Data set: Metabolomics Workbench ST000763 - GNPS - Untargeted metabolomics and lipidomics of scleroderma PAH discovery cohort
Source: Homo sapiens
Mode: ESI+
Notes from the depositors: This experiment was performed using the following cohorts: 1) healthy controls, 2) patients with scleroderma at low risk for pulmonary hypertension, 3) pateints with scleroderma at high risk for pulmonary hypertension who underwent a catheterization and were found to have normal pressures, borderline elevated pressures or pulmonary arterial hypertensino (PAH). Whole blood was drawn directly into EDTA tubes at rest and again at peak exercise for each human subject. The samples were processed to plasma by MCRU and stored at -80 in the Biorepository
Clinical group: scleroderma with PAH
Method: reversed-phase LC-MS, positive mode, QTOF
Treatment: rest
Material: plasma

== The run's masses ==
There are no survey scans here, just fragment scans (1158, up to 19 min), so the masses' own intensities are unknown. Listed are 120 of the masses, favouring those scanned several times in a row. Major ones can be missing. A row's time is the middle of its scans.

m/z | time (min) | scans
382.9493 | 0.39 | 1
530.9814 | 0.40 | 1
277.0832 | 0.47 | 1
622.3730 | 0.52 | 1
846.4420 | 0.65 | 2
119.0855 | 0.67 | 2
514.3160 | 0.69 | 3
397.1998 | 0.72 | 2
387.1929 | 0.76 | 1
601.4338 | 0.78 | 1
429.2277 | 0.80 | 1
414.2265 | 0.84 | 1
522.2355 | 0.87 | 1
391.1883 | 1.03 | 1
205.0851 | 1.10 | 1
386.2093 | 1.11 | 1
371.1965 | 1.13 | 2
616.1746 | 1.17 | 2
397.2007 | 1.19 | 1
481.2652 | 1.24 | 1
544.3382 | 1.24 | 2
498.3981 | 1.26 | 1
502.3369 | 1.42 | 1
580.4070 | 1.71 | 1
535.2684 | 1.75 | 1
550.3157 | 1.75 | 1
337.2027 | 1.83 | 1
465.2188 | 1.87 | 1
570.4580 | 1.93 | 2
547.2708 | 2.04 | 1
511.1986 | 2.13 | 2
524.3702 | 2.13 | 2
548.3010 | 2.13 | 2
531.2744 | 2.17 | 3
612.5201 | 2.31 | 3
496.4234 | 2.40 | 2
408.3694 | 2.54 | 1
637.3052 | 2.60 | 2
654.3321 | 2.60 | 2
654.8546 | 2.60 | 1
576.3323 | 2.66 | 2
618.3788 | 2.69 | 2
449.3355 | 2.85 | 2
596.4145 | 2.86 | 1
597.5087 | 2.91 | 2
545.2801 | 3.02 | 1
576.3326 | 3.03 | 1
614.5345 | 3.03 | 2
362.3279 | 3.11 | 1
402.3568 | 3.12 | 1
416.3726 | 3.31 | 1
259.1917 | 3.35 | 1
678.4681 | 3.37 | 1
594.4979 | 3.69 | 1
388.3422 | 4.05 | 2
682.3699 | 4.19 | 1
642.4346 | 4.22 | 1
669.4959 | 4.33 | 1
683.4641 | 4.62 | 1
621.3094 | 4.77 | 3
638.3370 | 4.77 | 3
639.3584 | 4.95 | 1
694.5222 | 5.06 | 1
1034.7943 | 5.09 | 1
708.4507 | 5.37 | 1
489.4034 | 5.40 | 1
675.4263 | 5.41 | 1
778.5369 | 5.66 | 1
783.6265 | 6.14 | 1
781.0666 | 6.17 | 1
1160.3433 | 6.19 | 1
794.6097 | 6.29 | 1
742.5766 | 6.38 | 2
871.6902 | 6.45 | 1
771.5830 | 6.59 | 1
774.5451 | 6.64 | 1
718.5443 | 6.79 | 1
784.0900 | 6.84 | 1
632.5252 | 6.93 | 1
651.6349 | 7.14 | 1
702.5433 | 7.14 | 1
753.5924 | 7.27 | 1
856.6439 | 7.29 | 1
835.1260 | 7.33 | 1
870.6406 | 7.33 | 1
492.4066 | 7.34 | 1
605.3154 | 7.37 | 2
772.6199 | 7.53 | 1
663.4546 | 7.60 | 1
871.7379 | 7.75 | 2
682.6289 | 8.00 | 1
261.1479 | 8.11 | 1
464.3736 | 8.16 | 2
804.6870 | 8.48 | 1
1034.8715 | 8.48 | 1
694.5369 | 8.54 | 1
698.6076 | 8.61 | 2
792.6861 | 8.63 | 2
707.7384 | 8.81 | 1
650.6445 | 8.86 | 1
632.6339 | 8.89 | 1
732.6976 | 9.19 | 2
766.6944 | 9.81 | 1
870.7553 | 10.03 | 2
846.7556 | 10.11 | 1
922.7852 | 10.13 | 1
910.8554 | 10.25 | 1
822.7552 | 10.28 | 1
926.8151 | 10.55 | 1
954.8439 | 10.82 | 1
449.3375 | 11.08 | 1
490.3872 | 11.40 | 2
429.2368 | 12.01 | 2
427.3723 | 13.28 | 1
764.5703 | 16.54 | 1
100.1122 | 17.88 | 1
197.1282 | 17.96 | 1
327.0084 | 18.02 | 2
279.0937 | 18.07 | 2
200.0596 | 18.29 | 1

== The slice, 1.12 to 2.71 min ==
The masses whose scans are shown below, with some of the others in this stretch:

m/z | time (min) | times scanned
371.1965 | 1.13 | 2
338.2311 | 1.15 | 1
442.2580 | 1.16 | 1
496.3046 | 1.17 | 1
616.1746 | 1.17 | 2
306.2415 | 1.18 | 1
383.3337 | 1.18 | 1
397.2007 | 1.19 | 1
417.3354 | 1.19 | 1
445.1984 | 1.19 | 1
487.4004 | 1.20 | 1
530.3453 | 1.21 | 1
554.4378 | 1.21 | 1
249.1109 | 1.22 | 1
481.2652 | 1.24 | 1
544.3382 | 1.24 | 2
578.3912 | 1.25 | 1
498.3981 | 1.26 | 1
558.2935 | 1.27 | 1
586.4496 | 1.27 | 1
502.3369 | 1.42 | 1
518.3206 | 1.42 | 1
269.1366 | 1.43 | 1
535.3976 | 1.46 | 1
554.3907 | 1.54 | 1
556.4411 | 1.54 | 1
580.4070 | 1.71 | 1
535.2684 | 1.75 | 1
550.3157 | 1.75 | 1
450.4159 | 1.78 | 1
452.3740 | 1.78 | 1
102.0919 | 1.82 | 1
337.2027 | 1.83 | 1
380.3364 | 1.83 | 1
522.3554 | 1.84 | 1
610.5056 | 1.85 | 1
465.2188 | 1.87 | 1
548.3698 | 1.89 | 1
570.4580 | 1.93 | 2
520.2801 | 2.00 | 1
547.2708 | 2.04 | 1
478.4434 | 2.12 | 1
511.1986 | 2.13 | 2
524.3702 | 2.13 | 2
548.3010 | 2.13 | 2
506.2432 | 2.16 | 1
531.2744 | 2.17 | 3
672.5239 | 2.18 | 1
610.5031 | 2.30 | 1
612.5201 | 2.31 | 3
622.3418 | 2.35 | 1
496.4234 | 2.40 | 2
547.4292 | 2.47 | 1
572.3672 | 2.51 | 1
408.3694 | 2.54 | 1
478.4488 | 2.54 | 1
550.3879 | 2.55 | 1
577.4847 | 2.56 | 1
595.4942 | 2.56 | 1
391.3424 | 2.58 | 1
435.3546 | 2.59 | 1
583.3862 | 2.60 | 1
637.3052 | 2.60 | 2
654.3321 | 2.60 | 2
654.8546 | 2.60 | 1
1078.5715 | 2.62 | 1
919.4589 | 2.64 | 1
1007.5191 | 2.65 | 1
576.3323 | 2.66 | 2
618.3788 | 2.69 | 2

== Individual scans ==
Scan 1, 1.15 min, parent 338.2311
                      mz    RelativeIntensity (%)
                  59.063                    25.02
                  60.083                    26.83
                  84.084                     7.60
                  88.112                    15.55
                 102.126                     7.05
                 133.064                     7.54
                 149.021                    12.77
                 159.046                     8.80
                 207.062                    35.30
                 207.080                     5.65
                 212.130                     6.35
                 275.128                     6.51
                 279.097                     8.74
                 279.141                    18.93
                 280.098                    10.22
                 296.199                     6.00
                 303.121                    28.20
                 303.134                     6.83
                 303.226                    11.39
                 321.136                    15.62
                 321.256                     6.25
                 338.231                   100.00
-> Small ions: 88.112 C5H14N+. Formula: undetermined. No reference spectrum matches.

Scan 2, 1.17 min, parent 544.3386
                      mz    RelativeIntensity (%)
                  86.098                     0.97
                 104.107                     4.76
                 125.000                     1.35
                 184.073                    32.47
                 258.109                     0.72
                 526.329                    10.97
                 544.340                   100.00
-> Level 3: LPC 20:4 | C28H50NO7P | [M+H]+. The chain is known only by its carbons and double bonds.
Peak formulas, by exact mass: 544.340: C28H51NO7P+ precursor; 526.329: C28H49NO6P+ (H2O lost); 184.073: C5H15NO4P+; 125.000: C2H6O4P+; 104.107: C5H14NO+

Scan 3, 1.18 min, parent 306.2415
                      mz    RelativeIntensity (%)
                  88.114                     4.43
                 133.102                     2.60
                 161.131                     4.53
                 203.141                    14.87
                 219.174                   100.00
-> The ion is C19H32NO2+. Confidence 0.96. Class: Benzene and substituted derivatives. This scan alone may not settle the call.
Peak formulas, by exact mass: 219.174: C15H23O+ (C4H9NO lost)

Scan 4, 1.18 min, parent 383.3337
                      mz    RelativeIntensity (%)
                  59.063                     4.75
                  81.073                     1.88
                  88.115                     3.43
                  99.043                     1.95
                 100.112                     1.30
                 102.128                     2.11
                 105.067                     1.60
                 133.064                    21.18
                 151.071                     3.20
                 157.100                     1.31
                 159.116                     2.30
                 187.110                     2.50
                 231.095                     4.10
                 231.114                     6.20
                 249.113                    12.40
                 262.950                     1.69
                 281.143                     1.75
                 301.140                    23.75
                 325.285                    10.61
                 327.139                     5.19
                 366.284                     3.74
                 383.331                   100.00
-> Small ions: 102.128 C6H16N+, 100.112 C6H14N+. Formula: undetermined. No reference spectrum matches.

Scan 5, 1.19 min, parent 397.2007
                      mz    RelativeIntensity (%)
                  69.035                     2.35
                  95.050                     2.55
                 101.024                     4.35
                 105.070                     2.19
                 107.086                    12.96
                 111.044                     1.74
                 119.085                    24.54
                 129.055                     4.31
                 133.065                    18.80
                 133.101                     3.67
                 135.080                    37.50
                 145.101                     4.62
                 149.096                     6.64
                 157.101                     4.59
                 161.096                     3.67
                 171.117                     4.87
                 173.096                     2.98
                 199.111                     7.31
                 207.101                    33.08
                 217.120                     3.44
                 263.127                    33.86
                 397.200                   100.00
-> Ion formula probably C24H29O5+. Confidence 0.58.
Peak formulas, by exact mass: 397.200: C24H29O5+ precursor; 263.127: C15H19O4+; 207.101: C12H15O3+; 199.111: C14H15O+; 173.096: C12H13O+; 171.117: C13H15+; 161.096: C11H13O+; 157.101: C12H13+; 149.096: C10H13O+; 145.101: C11H13+; 135.080: C9H11O+; 133.101: C10H13+; 133.065: C9H9O+; 129.055: C6H9O3+; 119.085: C9H11+; 111.044: C6H7O2+; 107.086: C8H11+; 105.070: C8H9+; 101.024: C4H5O3+; 95.050: C6H7O+
Structure candidates for C24H30O6 [M+H-H2O]+, most likely first: Dimethyldibenzylidene sorbitol, Cc1ccc(C2OC3COC(c4ccc(C)c(C)c4)OC3C(C(O)CO)O2)cc1C, p=0.10; Cc1cc(C)cc(C2OC3COC(c4cc(C)cc(C)c4)OC3C(C(O)CO)O2)c1, p=0.03; something else, p=0.87

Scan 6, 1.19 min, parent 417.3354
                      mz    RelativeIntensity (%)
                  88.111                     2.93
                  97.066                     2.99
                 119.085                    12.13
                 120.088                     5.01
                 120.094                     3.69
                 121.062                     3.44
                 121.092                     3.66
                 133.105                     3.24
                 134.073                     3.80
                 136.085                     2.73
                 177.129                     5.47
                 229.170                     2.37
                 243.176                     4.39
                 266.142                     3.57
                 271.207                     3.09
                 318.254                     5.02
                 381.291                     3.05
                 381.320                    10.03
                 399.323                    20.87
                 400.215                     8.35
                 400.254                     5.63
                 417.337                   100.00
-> Ion C27H45O3+, likely [M+H]+ of C27H44O3; structure open.

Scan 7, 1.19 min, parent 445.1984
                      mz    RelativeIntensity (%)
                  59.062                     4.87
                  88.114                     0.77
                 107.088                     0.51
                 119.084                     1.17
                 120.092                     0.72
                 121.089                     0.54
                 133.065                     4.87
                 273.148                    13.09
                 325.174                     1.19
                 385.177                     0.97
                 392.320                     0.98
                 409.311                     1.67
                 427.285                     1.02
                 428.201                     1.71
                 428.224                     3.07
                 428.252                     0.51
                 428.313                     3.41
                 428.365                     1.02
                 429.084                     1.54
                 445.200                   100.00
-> Ion C26H30NaO5+, likely [M+Na]+ of C26H30O5; structure open. Another ion of the same compound would help confirm this. Confidence 0.75.
Peak formulas, by exact mass: 445.200: C26H30NaO5+ precursor; 385.177: C24H26NaO3+ (C2H4O2 lost); 133.065: C9H9O+

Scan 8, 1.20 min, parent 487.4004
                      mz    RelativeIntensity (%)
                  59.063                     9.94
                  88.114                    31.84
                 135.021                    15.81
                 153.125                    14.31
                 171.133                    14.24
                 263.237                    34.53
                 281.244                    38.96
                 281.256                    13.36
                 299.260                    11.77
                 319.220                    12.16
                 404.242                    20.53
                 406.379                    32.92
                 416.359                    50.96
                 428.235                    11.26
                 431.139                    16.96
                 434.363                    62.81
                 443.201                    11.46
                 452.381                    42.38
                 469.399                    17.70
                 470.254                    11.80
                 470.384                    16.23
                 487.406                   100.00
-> Ion formula probably C28H55O6+.

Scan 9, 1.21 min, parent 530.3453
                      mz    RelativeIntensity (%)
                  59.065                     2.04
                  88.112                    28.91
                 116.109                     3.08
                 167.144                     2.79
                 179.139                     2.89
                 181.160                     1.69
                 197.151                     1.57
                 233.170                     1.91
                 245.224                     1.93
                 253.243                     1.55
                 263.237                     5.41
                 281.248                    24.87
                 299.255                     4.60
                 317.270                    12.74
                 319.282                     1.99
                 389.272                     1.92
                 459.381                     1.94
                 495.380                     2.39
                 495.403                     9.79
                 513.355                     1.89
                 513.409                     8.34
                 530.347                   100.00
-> Small ions: 167.144 C11H19O+, 88.112 C5H14N+. Formula: undetermined. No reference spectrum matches.

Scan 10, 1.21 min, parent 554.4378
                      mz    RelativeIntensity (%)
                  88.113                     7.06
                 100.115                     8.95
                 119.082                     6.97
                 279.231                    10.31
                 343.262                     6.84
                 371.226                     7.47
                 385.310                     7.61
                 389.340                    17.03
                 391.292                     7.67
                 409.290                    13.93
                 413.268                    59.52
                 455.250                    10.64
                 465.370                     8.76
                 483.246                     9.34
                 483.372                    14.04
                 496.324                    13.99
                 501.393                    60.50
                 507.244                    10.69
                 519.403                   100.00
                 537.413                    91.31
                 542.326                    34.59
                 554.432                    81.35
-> Precursor loses NH3 to 537.413, H2O + NH3 to 519.403. Small ions: 88.113 C5H14N+. Formula: undetermined. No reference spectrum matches.

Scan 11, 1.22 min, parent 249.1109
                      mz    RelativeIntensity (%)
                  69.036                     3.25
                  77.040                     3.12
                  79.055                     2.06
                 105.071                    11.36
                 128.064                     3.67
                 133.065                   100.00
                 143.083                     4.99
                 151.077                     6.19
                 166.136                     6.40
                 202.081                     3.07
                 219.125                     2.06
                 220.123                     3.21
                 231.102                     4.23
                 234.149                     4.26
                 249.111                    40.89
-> Ion formula probably C14H17O4+. This scan alone may not settle the call. Confidence 0.84.
Peak formulas, by exact mass: 249.111: C14H17O4+ precursor; 231.102: C14H15O3+ (H2O lost); 133.065: C9H9O+; 105.071: C8H9+

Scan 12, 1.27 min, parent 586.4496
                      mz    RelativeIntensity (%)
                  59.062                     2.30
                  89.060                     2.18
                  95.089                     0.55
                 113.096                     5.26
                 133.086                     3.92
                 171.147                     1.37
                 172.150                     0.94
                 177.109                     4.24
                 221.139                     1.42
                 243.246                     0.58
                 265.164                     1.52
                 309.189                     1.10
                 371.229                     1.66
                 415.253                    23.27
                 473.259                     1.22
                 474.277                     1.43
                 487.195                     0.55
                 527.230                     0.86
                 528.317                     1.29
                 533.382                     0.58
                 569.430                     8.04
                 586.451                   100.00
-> Ion C29H64NO10+, likely [M+NH4]+ of C29H60O10; structure open. Confidence 0.93. Class: Organooxygen compounds.
Peak formulas, by exact mass: 586.451: C29H64NO10+ precursor; 569.430: C29H61O10+ (NH3 lost); 415.253: C18H39O10+; 371.229: C16H35O9+; 309.189: C14H29O7+; 265.164: C12H25O6+; 221.139: C10H21O5+; 133.086: C6H13O3+; 113.096: C7H13O+; 89.060: C4H9O2+
Structure candidates for C29H60O10 [M+NH4]+, most likely first: CCCCCCCCCCCOCCOCCOCCOCCOCCOCCOCCOCCOCCO, p=0.24; CCCCCCCCCC(C)OCCOCCOCCOCCOCCOCCOCCOCCOCCO (in silico), p=0.05; something else, p=0.71

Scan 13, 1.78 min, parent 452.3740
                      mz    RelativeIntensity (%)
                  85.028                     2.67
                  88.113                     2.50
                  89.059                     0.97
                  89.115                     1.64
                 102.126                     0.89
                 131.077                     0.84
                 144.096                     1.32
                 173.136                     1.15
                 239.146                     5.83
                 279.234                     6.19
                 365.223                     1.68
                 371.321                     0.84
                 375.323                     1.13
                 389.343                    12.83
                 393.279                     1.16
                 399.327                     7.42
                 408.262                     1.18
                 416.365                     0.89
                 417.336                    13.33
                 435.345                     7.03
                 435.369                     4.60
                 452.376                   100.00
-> The ion is C27H50NO4+. Confidence 0.99.
Peak formulas, by exact mass: 452.376: C27H50NO4+ precursor; 435.369: C27H49NO3+•; 435.345: C27H47O4+ (NH3 lost); 417.336: C27H45O3+ (H2O + NH3 lost); 399.327: C27H43O2+ (2 H2O + NH3 lost); 389.343: C26H45O2+ (CH5NO2 lost); 279.234: C18H31O2+; 85.028: C4H5O2+

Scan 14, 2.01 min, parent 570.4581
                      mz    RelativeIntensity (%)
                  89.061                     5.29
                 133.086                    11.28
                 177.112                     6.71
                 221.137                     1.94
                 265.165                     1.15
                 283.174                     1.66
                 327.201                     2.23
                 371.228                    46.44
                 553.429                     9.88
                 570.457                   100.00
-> Ion C29H64NO9+, likely [M+NH4]+ of C29H60O9; structure open. Confidence 0.96. Class: Organooxygen compounds.
Peak formulas, by exact mass: 570.457: C29H64NO9+ precursor; 553.429: C29H61O9+ (NH3 lost); 371.228: C16H35O9+; 327.201: C14H31O8+; 221.137: C10H21O5+; 177.112: C8H17O4+; 133.086: C6H13O3+; 89.061: C4H9O2+
Structure candidates for C29H60O9 [M+NH4]+, most likely first: CCCCCCCCCCCC(C)OCCOCCOCCOCCOCCOCCOCCOCCO, p=0.23; CCCCCCCCCCCCCOCCOCCOCCOCCOCCOCCOCCOCCO, p=0.06; CCCCCCC(CCCCCC)OCCOCCOCCOCCOCCOCCOCCOCCO (in silico), p=0.03; something else, p=0.68

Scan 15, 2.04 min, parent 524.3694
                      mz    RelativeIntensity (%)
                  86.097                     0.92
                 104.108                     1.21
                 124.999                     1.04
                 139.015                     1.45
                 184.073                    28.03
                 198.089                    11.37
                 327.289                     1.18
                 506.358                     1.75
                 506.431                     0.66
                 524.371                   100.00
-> Fragments are those of a lysophosphatidylcholine. Mass fits LPC 18:0, C26H54NO7P, as [M+H]+.
Peak formulas, by exact mass: 524.371: C26H55NO7P+ precursor; 506.358: C26H53NO6P+ (H2O lost); 327.289: C20H39O3+; 198.089: C6H17NO4P+; 184.073: C5H15NO4P+; 139.015: C3H8O4P+; 104.108: C5H14NO+

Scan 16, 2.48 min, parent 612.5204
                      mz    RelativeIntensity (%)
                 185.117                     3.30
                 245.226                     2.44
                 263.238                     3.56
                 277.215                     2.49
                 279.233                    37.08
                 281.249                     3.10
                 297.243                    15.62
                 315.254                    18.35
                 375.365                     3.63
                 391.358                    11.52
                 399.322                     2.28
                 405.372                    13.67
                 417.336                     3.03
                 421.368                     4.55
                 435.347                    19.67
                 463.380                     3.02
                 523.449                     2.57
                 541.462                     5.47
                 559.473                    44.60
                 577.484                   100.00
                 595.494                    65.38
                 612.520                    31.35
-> Ion C36H70NO6+, likely [M+NH4]+ of C36H66O6; structure open. Confidence 0.86.
Peak formulas, by exact mass: 612.520: C36H70NO6+ precursor; 595.494: C36H67O6+ (NH3 lost); 577.484: C36H65O5+ (H2O + NH3 lost); 559.473: C36H63O4+ (2 H2O + NH3 lost); 541.462: C36H61O3+; 421.368: C27H49O3+; 405.372: C27H49O2+; 391.358: C26H47O2+; 315.254: C18H35O4+; 297.243: C18H33O3+; 279.233: C18H31O2+

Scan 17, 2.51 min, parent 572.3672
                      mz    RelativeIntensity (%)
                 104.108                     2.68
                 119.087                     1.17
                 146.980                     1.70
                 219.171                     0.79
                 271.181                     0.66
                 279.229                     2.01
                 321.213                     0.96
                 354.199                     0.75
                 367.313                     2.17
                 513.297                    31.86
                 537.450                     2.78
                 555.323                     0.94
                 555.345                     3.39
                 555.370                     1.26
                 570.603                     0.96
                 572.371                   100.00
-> Ion C28H56NNaO7P+, likely [M+Na]+ of C28H56NO7P; structure open. Confidence 0.91. Class: Glycerophospholipids.
Peak formulas, by exact mass: 572.371: C28H56NNaO7P+ precursor; 555.345: C28H53NaO7P+ (NH3 lost); 513.297: C25H47NaO7P+ (C3H9N lost); 279.229: C16H32NaO2+; 104.108: C5H14NO+

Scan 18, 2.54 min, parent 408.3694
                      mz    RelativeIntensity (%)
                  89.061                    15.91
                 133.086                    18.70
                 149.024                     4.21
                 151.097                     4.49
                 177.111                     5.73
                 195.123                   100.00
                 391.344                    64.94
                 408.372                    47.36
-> [M+NH4]+ of C22H46O5; a weak lead is 2-[2-[2-(2-tetradecoxyethoxy)ethoxy]ethoxy]ethanol, CCCCCCCCCCCCCCOCCOCCOCCOCCO or something close to it. Confidence 0.51. Class: Organooxygen compounds.
Peak formulas, by exact mass: 408.372: C22H50NO5+ precursor; 391.344: C22H47O5+ (NH3 lost); 195.123: C8H19O5+; 151.097: C6H15O4+

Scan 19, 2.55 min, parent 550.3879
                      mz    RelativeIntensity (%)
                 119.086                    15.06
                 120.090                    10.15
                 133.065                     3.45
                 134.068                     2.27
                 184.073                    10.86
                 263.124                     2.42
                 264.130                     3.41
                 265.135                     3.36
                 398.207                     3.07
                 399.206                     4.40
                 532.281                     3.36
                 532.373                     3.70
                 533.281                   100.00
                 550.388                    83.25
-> Elutes with scan 17, and together they fit one molecule, C28H56NO7P, as [M+Na]+ there and [M+H]+ here. So this ion is probably C28H57NO7P+.

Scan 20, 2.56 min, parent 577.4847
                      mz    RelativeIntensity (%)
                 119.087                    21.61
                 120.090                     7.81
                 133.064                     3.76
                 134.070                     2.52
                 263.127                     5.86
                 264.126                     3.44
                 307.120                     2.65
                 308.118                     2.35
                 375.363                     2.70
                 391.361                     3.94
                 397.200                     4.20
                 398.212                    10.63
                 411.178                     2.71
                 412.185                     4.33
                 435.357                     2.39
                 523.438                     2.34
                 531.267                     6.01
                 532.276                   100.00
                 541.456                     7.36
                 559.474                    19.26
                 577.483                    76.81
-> Precursor loses H2O to 559.474. Small ions: 119.087 C9H11+. Formula: undetermined. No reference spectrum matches.

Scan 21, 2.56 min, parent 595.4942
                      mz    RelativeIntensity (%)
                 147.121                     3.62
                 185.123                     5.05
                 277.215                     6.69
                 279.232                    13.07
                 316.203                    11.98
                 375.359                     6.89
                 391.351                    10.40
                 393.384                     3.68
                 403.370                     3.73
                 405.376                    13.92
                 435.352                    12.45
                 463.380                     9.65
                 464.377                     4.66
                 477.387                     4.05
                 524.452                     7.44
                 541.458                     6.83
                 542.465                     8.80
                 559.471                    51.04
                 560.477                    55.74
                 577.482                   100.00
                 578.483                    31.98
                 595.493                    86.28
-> Ion C36H67O6+, likely [M+H]+ of C36H66O6; structure open. Confidence 0.85.
Peak formulas, by exact mass: 595.493: C36H67O6+ precursor; 577.482: C36H65O5+ (H2O lost); 560.477: C36H64O4+•; 559.471: C36H63O4+ (2 H2O lost); 463.380: C29H51O4+; 405.376: C27H49O2+; 316.203: C20H28O3+•; 279.232: C18H31O2+; 277.215: C18H29O2+

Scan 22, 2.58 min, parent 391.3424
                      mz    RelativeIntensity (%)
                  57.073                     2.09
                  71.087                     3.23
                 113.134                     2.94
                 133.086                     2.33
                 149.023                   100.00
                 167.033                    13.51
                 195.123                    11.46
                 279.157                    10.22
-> Elutes with scan 18, and together they fit one molecule, C22H46O5, as [M+NH4]+ there and [M+H]+ here. The ion is then C22H47O5+.

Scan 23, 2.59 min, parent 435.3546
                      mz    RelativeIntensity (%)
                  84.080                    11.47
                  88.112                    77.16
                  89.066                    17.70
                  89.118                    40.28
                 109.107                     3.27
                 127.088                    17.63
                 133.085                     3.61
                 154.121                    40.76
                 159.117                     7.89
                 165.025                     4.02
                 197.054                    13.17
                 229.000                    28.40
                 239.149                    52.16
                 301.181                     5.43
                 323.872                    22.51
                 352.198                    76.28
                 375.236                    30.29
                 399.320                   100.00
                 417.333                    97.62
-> Small ions: 159.117 C12H15+, 127.088 C6H11N2O+, 88.112 C5H14N+. Formula: undetermined. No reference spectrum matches.

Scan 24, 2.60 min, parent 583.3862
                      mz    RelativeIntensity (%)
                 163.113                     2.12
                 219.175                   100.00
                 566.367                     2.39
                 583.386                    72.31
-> Ion formula probably C33H51N4O5+. Confidence 0.57.
Peak formulas, by exact mass: 583.386: C33H51N4O5+ precursor; 219.175: C15H23O+
Structure candidates for C33H47N3O5 [M+NH4]+, most likely first: CC(C)(C)c1cc(Cn2c(=O)[nH]c(=O)n(Cc3cc(C(C)(C)C)c(O)c(C(C)(C)C)c3)c2=O)cc(C(C)(C)C)c1O, p=0.46; something else, p=0.54

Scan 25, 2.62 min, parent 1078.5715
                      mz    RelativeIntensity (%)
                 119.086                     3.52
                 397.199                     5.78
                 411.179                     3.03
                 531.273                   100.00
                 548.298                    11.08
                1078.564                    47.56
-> Ion formula probably C66H80NO12+. Another ion of the same compound would help confirm this. Some main peaks are unassigned, so the spectrum may be mixed.

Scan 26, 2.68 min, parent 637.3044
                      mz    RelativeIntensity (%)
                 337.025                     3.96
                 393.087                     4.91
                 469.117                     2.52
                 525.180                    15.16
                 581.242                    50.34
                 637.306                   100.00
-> Ion formula probably C33H51O8P2+. Another ion of the same compound would help confirm this. Confidence 0.76.
Peak formulas, by exact mass: 637.306: C33H51O8P2+ precursor; 581.242: C29H43O8P2+ (C4H8 lost); 525.180: C25H35O8P2+; 469.117: C21H27O8P2+; 393.087: C15H23O8P2+

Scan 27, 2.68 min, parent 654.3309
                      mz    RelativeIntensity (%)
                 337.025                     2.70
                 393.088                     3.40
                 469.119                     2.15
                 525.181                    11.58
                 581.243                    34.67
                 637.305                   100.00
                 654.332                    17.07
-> Tentatively CC(C)(C)c1ccc(OP2(=O)OCC3(CO2)COP(=O)(Oc2ccc(C(C)(C)C)cc2C(C)(C)C)OC3)c(C(C)(C)C)c1 (C33H50O8P2, [M+NH4]+). Confidence 0.63.
Peak formulas, by exact mass: 654.332: C33H54NO8P2+ precursor; 637.305: C33H51O8P2+ (NH3 lost); 581.243: C29H43O8P2+ (C4H11N lost); 525.181: C25H35O8P2+
Structure candidates for C33H50O8P2 [M+NH4]+, most likely first: CC(C)(C)c1ccc(OP2(=O)OCC3(CO2)COP(=O)(Oc2ccc(C(C)(C)C)cc2C(C)(C)C)OC3)c(C(C)(C)C)c1, p=0.63; something else, p=0.37

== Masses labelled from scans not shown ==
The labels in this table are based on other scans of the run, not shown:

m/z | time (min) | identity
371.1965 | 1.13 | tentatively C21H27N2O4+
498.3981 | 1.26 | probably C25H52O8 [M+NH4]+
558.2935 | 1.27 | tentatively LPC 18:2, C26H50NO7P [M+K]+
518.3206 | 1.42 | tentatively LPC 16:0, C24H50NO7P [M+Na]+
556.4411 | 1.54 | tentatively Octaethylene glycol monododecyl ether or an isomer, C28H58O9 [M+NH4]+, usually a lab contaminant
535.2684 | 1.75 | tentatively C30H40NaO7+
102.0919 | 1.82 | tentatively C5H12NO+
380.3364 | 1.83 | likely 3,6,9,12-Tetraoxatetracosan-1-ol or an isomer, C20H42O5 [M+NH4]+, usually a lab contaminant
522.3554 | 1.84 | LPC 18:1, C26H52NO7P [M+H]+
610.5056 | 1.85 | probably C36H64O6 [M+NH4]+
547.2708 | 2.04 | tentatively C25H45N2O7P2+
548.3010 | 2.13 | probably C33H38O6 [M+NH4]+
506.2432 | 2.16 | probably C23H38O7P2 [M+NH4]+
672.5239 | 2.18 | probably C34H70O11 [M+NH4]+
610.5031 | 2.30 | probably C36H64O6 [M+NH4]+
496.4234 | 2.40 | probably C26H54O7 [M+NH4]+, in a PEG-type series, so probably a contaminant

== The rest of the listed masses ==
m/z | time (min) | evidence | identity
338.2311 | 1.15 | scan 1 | unknown
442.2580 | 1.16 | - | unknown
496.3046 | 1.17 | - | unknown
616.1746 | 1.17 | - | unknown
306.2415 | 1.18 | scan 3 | probably C19H32NO2+
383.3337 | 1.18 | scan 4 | unknown
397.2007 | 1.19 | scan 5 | tentatively C24H29O5+
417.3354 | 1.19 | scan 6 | probably C27H44O3 [M+H]+
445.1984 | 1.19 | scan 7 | probably C26H30O5 [M+Na]+
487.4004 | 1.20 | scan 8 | tentatively C28H55O6+
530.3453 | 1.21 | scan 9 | unknown
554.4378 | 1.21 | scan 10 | unknown
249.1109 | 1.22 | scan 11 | tentatively C14H17O4+
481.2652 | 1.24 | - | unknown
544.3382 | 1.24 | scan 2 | LPC 20:4, C28H50NO7P [M+H]+
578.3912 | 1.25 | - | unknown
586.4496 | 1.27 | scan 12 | probably C29H60O10 [M+NH4]+
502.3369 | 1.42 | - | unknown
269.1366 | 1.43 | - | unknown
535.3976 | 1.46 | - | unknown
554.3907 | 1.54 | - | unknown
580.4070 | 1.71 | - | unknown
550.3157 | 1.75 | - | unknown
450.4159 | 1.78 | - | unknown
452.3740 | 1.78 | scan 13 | C27H50NO4+
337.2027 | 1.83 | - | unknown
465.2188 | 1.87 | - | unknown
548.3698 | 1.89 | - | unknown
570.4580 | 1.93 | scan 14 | probably C29H60O9 [M+NH4]+, in a PEG-type series, so probably a contaminant
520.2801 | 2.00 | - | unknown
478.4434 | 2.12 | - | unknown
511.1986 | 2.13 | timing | probably [M+Na]+ of the molecule that gives 506.2432 (C23H38O7P2)
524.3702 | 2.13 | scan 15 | LPC 18:0, C26H54NO7P [M+H]+
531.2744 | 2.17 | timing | probably [M+H]+ of the molecule that gives 548.3010 (C33H38O6)
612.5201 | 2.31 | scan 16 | probably C36H66O6 [M+NH4]+
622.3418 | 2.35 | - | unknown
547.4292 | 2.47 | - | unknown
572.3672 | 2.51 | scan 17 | probably C28H56NO7P [M+Na]+
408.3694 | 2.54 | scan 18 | tentatively 2-[2-[2-(2-tetradecoxyethoxy)ethoxy]ethoxy]ethanol or an isomer, C22H46O5 [M+NH4]+, usually a lab contaminant
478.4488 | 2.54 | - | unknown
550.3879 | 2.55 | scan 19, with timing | probably [M+H]+ of the molecule that gives 572.3672 (C28H56NO7P)
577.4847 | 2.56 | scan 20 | unknown
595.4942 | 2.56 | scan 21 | probably C36H66O6 [M+H]+
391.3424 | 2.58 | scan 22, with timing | probably [M+H]+ of the molecule that gives 408.3694 (C22H46O5), usually a lab contaminant
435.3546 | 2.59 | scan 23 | unknown
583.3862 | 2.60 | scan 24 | tentatively C33H51N4O5+
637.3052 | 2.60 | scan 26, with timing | probably [M+H]+ of the molecule that gives 654.3321 (C33H50O8P2), usually a lab contaminant
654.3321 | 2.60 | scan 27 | tentatively CC(C)(C)c1ccc(OP2(=O)OCC3(CO2)COP(=O)(Oc2ccc(C(C)(C)C)cc2C(C)(C)C)OC3)c(C(C)(C)C)c1, C33H50O8P2 [M+NH4]+, usually a lab contaminant
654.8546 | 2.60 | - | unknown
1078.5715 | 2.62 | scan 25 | tentatively C66H80NO12+ (the spectrum may be mixed)
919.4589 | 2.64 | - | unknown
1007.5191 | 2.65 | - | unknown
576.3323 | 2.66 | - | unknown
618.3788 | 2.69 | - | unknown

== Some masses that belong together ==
- At 2.13 min, 2 masses probably come from one molecule, C33H38O6: 548.3010 [M+NH4]+ and 531.2744 [M+H]+.
- At 2.16 min, 2 masses probably come from one molecule, C23H38O7P2: 506.2432 [M+NH4]+ and 511.1986 [M+Na]+.
- At 2.51 min, 2 masses probably come from one molecule, C28H56NO7P: 572.3672 [M+Na]+ and 550.3879 [M+H]+.
- At 2.54 min, 2 masses probably come from one molecule, tentatively 2-[2-[2-(2-tetradecoxyethoxy)ethoxy]ethoxy]ethanol or an isomer (C22H46O5), usually a lab contaminant: 408.3694 [M+NH4]+ and 391.3424 [M+H]+.
- At 2.60 min, 2 masses probably come from one molecule, tentatively CC(C)(C)c1ccc(OP2(=O)OCC3(CO2)COP(=O)(Oc2ccc(C(C)(C)C)cc2C(C)(C)C)OC3)c(C(C)(C)C)c1 (C33H50O8P2), usually a lab contaminant: 654.3321 [M+NH4]+ and 637.3052 [M+H]+.